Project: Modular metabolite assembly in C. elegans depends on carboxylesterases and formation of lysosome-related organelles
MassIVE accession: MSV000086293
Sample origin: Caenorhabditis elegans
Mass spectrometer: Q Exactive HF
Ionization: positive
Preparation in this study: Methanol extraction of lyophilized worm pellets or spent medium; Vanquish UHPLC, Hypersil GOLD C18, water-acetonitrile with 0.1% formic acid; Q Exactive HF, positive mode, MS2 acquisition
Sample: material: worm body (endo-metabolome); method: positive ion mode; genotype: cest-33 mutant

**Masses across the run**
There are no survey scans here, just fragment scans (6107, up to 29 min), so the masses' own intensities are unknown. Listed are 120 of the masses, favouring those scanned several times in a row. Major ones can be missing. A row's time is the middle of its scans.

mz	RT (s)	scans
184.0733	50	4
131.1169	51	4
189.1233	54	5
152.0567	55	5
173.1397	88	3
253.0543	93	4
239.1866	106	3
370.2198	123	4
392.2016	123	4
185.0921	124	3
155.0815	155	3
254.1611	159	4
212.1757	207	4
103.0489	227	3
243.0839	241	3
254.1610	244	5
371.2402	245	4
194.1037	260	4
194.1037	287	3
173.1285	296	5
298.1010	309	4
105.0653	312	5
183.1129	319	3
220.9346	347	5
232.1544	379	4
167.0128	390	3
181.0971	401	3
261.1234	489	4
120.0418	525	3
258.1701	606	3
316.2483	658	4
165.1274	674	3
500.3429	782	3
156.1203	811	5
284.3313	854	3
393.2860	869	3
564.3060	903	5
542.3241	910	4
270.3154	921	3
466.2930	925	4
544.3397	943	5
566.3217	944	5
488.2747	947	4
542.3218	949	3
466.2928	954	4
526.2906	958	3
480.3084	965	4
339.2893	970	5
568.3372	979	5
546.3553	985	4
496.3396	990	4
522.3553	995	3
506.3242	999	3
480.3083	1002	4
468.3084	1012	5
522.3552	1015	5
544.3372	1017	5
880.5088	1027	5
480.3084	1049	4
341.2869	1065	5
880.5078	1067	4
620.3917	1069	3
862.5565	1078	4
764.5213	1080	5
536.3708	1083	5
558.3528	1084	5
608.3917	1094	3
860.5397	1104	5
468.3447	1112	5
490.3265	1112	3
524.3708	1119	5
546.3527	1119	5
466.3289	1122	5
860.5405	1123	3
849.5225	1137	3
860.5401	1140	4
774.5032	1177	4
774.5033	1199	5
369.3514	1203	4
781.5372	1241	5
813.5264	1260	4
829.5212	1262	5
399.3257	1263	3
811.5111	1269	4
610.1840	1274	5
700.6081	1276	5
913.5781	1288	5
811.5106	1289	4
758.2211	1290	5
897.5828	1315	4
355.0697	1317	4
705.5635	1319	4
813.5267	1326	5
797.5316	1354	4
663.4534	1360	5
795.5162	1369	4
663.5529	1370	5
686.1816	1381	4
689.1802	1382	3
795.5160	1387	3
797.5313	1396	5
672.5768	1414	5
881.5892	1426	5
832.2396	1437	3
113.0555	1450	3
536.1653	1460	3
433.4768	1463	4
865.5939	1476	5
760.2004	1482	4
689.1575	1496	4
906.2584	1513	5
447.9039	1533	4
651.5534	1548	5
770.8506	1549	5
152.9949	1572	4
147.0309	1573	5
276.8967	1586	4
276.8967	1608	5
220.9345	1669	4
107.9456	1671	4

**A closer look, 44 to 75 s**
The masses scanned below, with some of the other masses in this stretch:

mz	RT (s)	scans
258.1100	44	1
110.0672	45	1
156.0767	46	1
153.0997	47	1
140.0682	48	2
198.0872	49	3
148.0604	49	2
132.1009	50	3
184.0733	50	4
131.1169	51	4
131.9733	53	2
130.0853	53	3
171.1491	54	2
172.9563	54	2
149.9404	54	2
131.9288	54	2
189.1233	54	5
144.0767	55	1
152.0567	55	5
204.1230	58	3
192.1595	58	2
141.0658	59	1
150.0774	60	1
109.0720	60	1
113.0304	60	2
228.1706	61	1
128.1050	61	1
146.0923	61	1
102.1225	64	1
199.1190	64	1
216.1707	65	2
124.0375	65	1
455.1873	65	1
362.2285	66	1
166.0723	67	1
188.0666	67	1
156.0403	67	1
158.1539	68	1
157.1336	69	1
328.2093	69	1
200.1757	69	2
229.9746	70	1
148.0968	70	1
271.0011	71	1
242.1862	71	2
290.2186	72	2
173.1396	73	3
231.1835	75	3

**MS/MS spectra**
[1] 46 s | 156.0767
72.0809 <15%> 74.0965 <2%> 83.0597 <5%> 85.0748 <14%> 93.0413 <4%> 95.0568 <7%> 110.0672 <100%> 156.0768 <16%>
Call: Composition C6H10N3O2+; not identified further. Possibly formed in the source.

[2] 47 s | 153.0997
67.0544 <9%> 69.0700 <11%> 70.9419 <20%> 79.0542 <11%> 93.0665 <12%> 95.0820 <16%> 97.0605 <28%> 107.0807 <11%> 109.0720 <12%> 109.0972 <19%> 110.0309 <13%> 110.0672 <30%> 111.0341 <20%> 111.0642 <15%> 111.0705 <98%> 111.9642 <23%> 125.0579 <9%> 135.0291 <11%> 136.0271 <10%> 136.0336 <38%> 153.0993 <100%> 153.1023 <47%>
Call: Best ion formula, uncertain: C6H14N2NaO+. Another ion of the same compound would help confirm this.

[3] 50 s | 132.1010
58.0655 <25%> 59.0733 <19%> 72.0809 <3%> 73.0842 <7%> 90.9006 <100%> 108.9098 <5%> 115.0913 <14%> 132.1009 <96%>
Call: Likely formula C6H13NO2 ([M+H]+, ion C6H14NO2+).

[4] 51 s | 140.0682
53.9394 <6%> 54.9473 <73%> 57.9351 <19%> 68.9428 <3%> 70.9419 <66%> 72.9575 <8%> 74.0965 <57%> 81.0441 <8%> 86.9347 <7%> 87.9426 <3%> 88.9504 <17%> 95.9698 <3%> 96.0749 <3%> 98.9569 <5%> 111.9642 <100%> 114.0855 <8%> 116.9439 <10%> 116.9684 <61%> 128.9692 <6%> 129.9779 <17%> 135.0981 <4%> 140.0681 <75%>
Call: By mass alone: 81.0441 C4H5N2+.

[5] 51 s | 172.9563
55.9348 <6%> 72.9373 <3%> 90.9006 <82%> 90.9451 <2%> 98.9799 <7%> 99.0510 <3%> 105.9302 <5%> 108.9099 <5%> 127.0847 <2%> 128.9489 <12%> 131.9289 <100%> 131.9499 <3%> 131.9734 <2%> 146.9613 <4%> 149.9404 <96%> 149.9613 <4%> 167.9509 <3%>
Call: Reads as inorganic or metal-containing ion.

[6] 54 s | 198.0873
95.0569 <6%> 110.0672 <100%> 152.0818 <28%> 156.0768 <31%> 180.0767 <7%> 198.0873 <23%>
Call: [M+H]+ of C8H11N3O3, probably N-Acetylhistidine, CC(=O)NC(Cc1cnc[nH]1)C(=O)O.

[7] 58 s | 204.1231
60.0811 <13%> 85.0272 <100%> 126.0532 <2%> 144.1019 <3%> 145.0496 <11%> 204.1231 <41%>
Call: Composition C9H18NO4+; not identified further. Class: Carboxylic acids and derivatives.
Assigned peaks: 60.0811 C3H10N+; 85.0272 C4H5O2+; 145.0496 C6H9O4+ (C3H9N lost); 204.1231 C9H18NO4+ precursor

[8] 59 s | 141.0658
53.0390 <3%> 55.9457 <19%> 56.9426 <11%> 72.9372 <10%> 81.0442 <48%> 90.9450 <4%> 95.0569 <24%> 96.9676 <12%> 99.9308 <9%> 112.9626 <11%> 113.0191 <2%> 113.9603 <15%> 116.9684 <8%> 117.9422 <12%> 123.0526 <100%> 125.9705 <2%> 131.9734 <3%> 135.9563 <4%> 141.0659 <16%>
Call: Composition C6H9N2O2+; not identified further. This scan alone may not settle the call.

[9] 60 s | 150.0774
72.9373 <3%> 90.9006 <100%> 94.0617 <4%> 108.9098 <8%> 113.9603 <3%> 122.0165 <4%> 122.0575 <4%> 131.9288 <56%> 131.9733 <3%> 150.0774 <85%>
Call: Best ion formula, uncertain: C6H8N5+. The call may need more than this one scan.

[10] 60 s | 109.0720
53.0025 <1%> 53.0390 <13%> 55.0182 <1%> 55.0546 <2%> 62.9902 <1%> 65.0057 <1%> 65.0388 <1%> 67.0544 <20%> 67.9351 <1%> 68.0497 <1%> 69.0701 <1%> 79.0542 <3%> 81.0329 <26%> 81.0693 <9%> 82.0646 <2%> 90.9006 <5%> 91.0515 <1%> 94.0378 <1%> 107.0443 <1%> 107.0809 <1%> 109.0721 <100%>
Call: Unknown.

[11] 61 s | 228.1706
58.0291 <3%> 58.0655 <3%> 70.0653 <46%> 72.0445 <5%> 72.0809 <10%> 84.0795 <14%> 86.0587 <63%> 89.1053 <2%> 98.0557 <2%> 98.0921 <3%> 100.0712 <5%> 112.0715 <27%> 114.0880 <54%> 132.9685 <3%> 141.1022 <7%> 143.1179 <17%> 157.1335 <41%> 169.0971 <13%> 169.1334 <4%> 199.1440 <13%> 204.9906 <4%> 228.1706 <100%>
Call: Best ion formula, uncertain: C11H22N3O2+.
Assigned peaks: 58.0291 C2H4NO+; 58.0655 C3H8N+; 70.0653 C4H8N+; 72.0445 C3H6NO+; 72.0809 C4H10N+; 84.0795 C5H10N+; 86.0587 C4H8NO+; 141.1022 C7H13N2O+ (C4H9NO lost); 143.1179 C7H15N2O+ (C4H7NO lost); 157.1335 C8H17N2O+ (C3H5NO lost); 169.0971 C8H13N2O2+ (C3H9N lost); 169.1334 C9H17N2O+ (C2H5NO lost); 199.1440 C10H19N2O2+ (CH3N lost); 228.1706 C11H22N3O2+ precursor

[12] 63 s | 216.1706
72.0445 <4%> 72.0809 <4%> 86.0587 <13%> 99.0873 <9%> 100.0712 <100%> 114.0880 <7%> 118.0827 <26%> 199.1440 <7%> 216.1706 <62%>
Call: Best ion formula, uncertain: C10H22N3O2+. The call may need more than this one scan. Some main peaks are unassigned, so the spectrum may be mixed.

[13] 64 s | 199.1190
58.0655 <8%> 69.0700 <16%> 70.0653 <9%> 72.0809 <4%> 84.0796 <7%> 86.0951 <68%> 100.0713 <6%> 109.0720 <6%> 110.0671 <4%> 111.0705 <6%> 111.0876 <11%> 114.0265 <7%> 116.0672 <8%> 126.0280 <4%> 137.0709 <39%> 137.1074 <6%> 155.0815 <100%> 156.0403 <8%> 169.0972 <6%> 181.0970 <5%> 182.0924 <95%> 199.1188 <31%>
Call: Likely formula C8H14N4O2 ([M+H]+, ion C8H15N4O2+).
Chance of each structure for C8H11N3O2 [M+NH4]+: 0.16 caricotamide, NC(=O)CN1C=CCC(C(N)=O)=C1; 0.84 something else
Assigned peaks: 58.0655 C3H8N+; 69.0700 C5H9+; 70.0653 C4H8N+; 84.0796 C5H10N+; 86.0951 C5H12N+; 137.0709 C7H9N2O+ (CH6N2O lost); 155.0815 C7H11N2O2+ (CH4N2 lost); 182.0924 C8H12N3O2+ (NH3 lost); 199.1188 C8H15N4O2+ precursor

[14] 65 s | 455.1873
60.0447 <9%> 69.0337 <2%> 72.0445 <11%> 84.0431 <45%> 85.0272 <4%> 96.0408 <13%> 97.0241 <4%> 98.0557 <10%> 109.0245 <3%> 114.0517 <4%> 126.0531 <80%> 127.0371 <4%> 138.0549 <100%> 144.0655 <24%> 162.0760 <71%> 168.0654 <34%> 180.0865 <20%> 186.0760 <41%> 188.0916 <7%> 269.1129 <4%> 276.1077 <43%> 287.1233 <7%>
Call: [M+H]+ of C17H30N2O12: (NAG)(MUR)-None, CC(=O)NC1C(OC2C(CO)OC(O)C(N)C2OC(C)C(=O)O)OC(CO)C(O)C1O, or an isomer much like it.
Assigned peaks: 60.0447 C2H6NO+; 72.0445 C3H6NO+; 84.0431 C4H6NO+; 85.0272 C4H5O2+; 138.0549 C7H8NO2+; 144.0655 C6H10NO3+; 162.0760 C6H12NO4+; 168.0654 C8H10NO3+; 180.0865 C6H14NO5+; 186.0760 C8H12NO4+; 188.0916 C8H14NO4+; 287.1233 C12H19N2O6+

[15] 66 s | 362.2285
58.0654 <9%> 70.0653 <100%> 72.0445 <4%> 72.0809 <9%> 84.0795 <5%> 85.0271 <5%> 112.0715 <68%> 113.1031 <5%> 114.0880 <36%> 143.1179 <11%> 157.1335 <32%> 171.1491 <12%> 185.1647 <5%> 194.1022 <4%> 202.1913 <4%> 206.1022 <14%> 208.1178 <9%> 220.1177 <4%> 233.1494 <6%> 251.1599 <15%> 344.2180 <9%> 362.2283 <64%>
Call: By mass alone: 72.0809 C4H10N+, 70.0653 C4H8N+.

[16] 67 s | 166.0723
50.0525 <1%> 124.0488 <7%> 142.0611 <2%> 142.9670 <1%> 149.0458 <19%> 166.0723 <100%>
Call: Likely formula C6H7N5O ([M+H]+, ion C6H8N5O+).
Chance of each structure for C6H7N5O [M+H]+: 0.27 7-MeG, Cn1cnc2nc(N)nc(O)c21; 0.04 1-Methylguanine, Cn1c(N)nc2nc[nH]c2c1=O; 0.69 something else
Assigned peaks: 149.0458 C6H5N4O+ (NH3 lost); 166.0723 C6H8N5O+ precursor

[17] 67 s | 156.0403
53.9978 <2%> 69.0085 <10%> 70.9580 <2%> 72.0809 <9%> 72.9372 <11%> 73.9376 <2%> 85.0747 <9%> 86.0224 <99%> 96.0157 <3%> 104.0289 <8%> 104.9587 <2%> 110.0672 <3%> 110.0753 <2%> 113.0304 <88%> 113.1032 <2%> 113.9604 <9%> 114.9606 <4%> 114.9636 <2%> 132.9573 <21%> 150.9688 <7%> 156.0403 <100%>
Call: Best ion formula, uncertain: C5H6N3O3+.

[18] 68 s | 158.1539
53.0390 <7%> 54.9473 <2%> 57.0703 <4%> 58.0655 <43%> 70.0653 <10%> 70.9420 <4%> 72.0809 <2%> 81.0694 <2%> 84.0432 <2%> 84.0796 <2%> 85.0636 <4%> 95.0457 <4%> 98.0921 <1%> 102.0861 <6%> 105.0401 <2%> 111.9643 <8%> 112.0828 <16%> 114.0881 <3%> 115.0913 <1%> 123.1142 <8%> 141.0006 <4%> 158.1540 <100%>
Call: Likely formula C9H19NO ([M+H]+, ion C9H20NO+).
Chance of each structure for C9H19NO [M+H]+: 0.43 2,2,6,6-Tetramethyl-4-piperidinol, CC1(C)CC(O)CC(C)(C)N1; 0.57 something else
Assigned peaks: 53.0390 C4H5+; 57.0703 C4H9+; 58.0655 C3H8N+; 70.0653 C4H8N+ (C5H12O lost); 81.0694 C6H9+; 84.0796 C5H10N+ (C4H10O lost); 85.0636 C5H9O+ (C4H11N lost); 158.1540 C9H20NO+ precursor

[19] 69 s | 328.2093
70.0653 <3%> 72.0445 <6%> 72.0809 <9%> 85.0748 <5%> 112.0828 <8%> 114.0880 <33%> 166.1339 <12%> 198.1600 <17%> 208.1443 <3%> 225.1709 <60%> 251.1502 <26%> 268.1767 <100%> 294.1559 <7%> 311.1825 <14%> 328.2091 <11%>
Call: By mass alone: 72.0809 C4H10N+, 72.0445 C3H6NO+.

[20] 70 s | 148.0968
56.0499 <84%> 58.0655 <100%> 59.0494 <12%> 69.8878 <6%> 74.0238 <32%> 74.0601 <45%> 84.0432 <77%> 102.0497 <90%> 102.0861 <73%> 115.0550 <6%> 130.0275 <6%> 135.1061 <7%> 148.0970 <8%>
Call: Composition C6H14NO3+; not identified further.
Assigned peaks: 56.0499 C3H6N+ (C3H8O3 lost); 58.0655 C3H8N+ (C3H6O3 lost); 59.0494 C3H7O+ (C3H7NO2 lost); 74.0238 C2H4NO2+ (C4H10O lost); 74.0601 C3H8NO+ (C3H6O2 lost); 84.0432 C4H6NO+; 148.0970 C6H14NO3+ precursor

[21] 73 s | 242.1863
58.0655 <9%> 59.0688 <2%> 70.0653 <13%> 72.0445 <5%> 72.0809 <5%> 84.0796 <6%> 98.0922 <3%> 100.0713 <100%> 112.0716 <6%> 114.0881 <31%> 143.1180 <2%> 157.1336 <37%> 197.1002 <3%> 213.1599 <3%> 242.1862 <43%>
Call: Best ion formula, uncertain: C12H24N3O2+. The call may need more than this one scan.

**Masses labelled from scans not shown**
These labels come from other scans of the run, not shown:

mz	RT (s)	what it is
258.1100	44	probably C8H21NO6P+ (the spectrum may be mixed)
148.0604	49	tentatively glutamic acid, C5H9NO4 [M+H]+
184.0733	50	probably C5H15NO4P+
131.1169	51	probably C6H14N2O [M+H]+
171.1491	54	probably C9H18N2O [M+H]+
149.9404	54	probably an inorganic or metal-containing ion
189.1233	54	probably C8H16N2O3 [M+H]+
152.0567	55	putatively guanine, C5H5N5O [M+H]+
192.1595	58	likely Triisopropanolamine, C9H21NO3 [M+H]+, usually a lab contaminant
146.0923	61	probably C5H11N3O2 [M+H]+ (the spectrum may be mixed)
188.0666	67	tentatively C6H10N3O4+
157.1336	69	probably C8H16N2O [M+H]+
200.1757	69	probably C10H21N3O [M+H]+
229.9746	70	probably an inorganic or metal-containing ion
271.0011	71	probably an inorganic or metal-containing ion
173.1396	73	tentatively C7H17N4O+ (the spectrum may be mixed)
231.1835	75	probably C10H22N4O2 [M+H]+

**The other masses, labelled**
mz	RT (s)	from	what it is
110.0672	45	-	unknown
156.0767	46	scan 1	probably C6H10N3O2+
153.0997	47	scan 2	tentatively C6H14N2NaO+
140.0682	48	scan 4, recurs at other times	unknown (perhaps background, or a peak's tail)
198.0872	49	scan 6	likely N-Acetylhistidine, C8H11N3O3 [M+H]+
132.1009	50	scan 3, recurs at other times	probably C6H13NO2 [M+H]+ (perhaps background, or a peak's tail)
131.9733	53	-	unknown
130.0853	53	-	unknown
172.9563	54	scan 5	probably an inorganic or metal-containing ion
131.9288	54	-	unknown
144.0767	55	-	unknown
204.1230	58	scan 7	C9H18NO4+
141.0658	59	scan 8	probably C6H9N2O2+
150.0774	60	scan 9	tentatively C6H8N5+
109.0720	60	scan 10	unknown
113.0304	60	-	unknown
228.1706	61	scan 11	tentatively C11H22N3O2+
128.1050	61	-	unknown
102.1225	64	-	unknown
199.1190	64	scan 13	probably C8H14N4O2 [M+H]+
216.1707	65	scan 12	tentatively C10H22N3O2+ (the spectrum may be mixed)
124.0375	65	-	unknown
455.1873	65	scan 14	(NAG)(MUR)-None or an isomer, C17H30N2O12 [M+H]+
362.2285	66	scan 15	unknown
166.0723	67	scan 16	probably C6H7N5O [M+H]+
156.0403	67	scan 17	tentatively C5H6N3O3+
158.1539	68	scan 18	probably C9H19NO [M+H]+
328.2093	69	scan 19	unknown
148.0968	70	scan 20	C6H14NO3+
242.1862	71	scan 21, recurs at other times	tentatively C12H24N3O2+ (perhaps background, or a peak's tail)
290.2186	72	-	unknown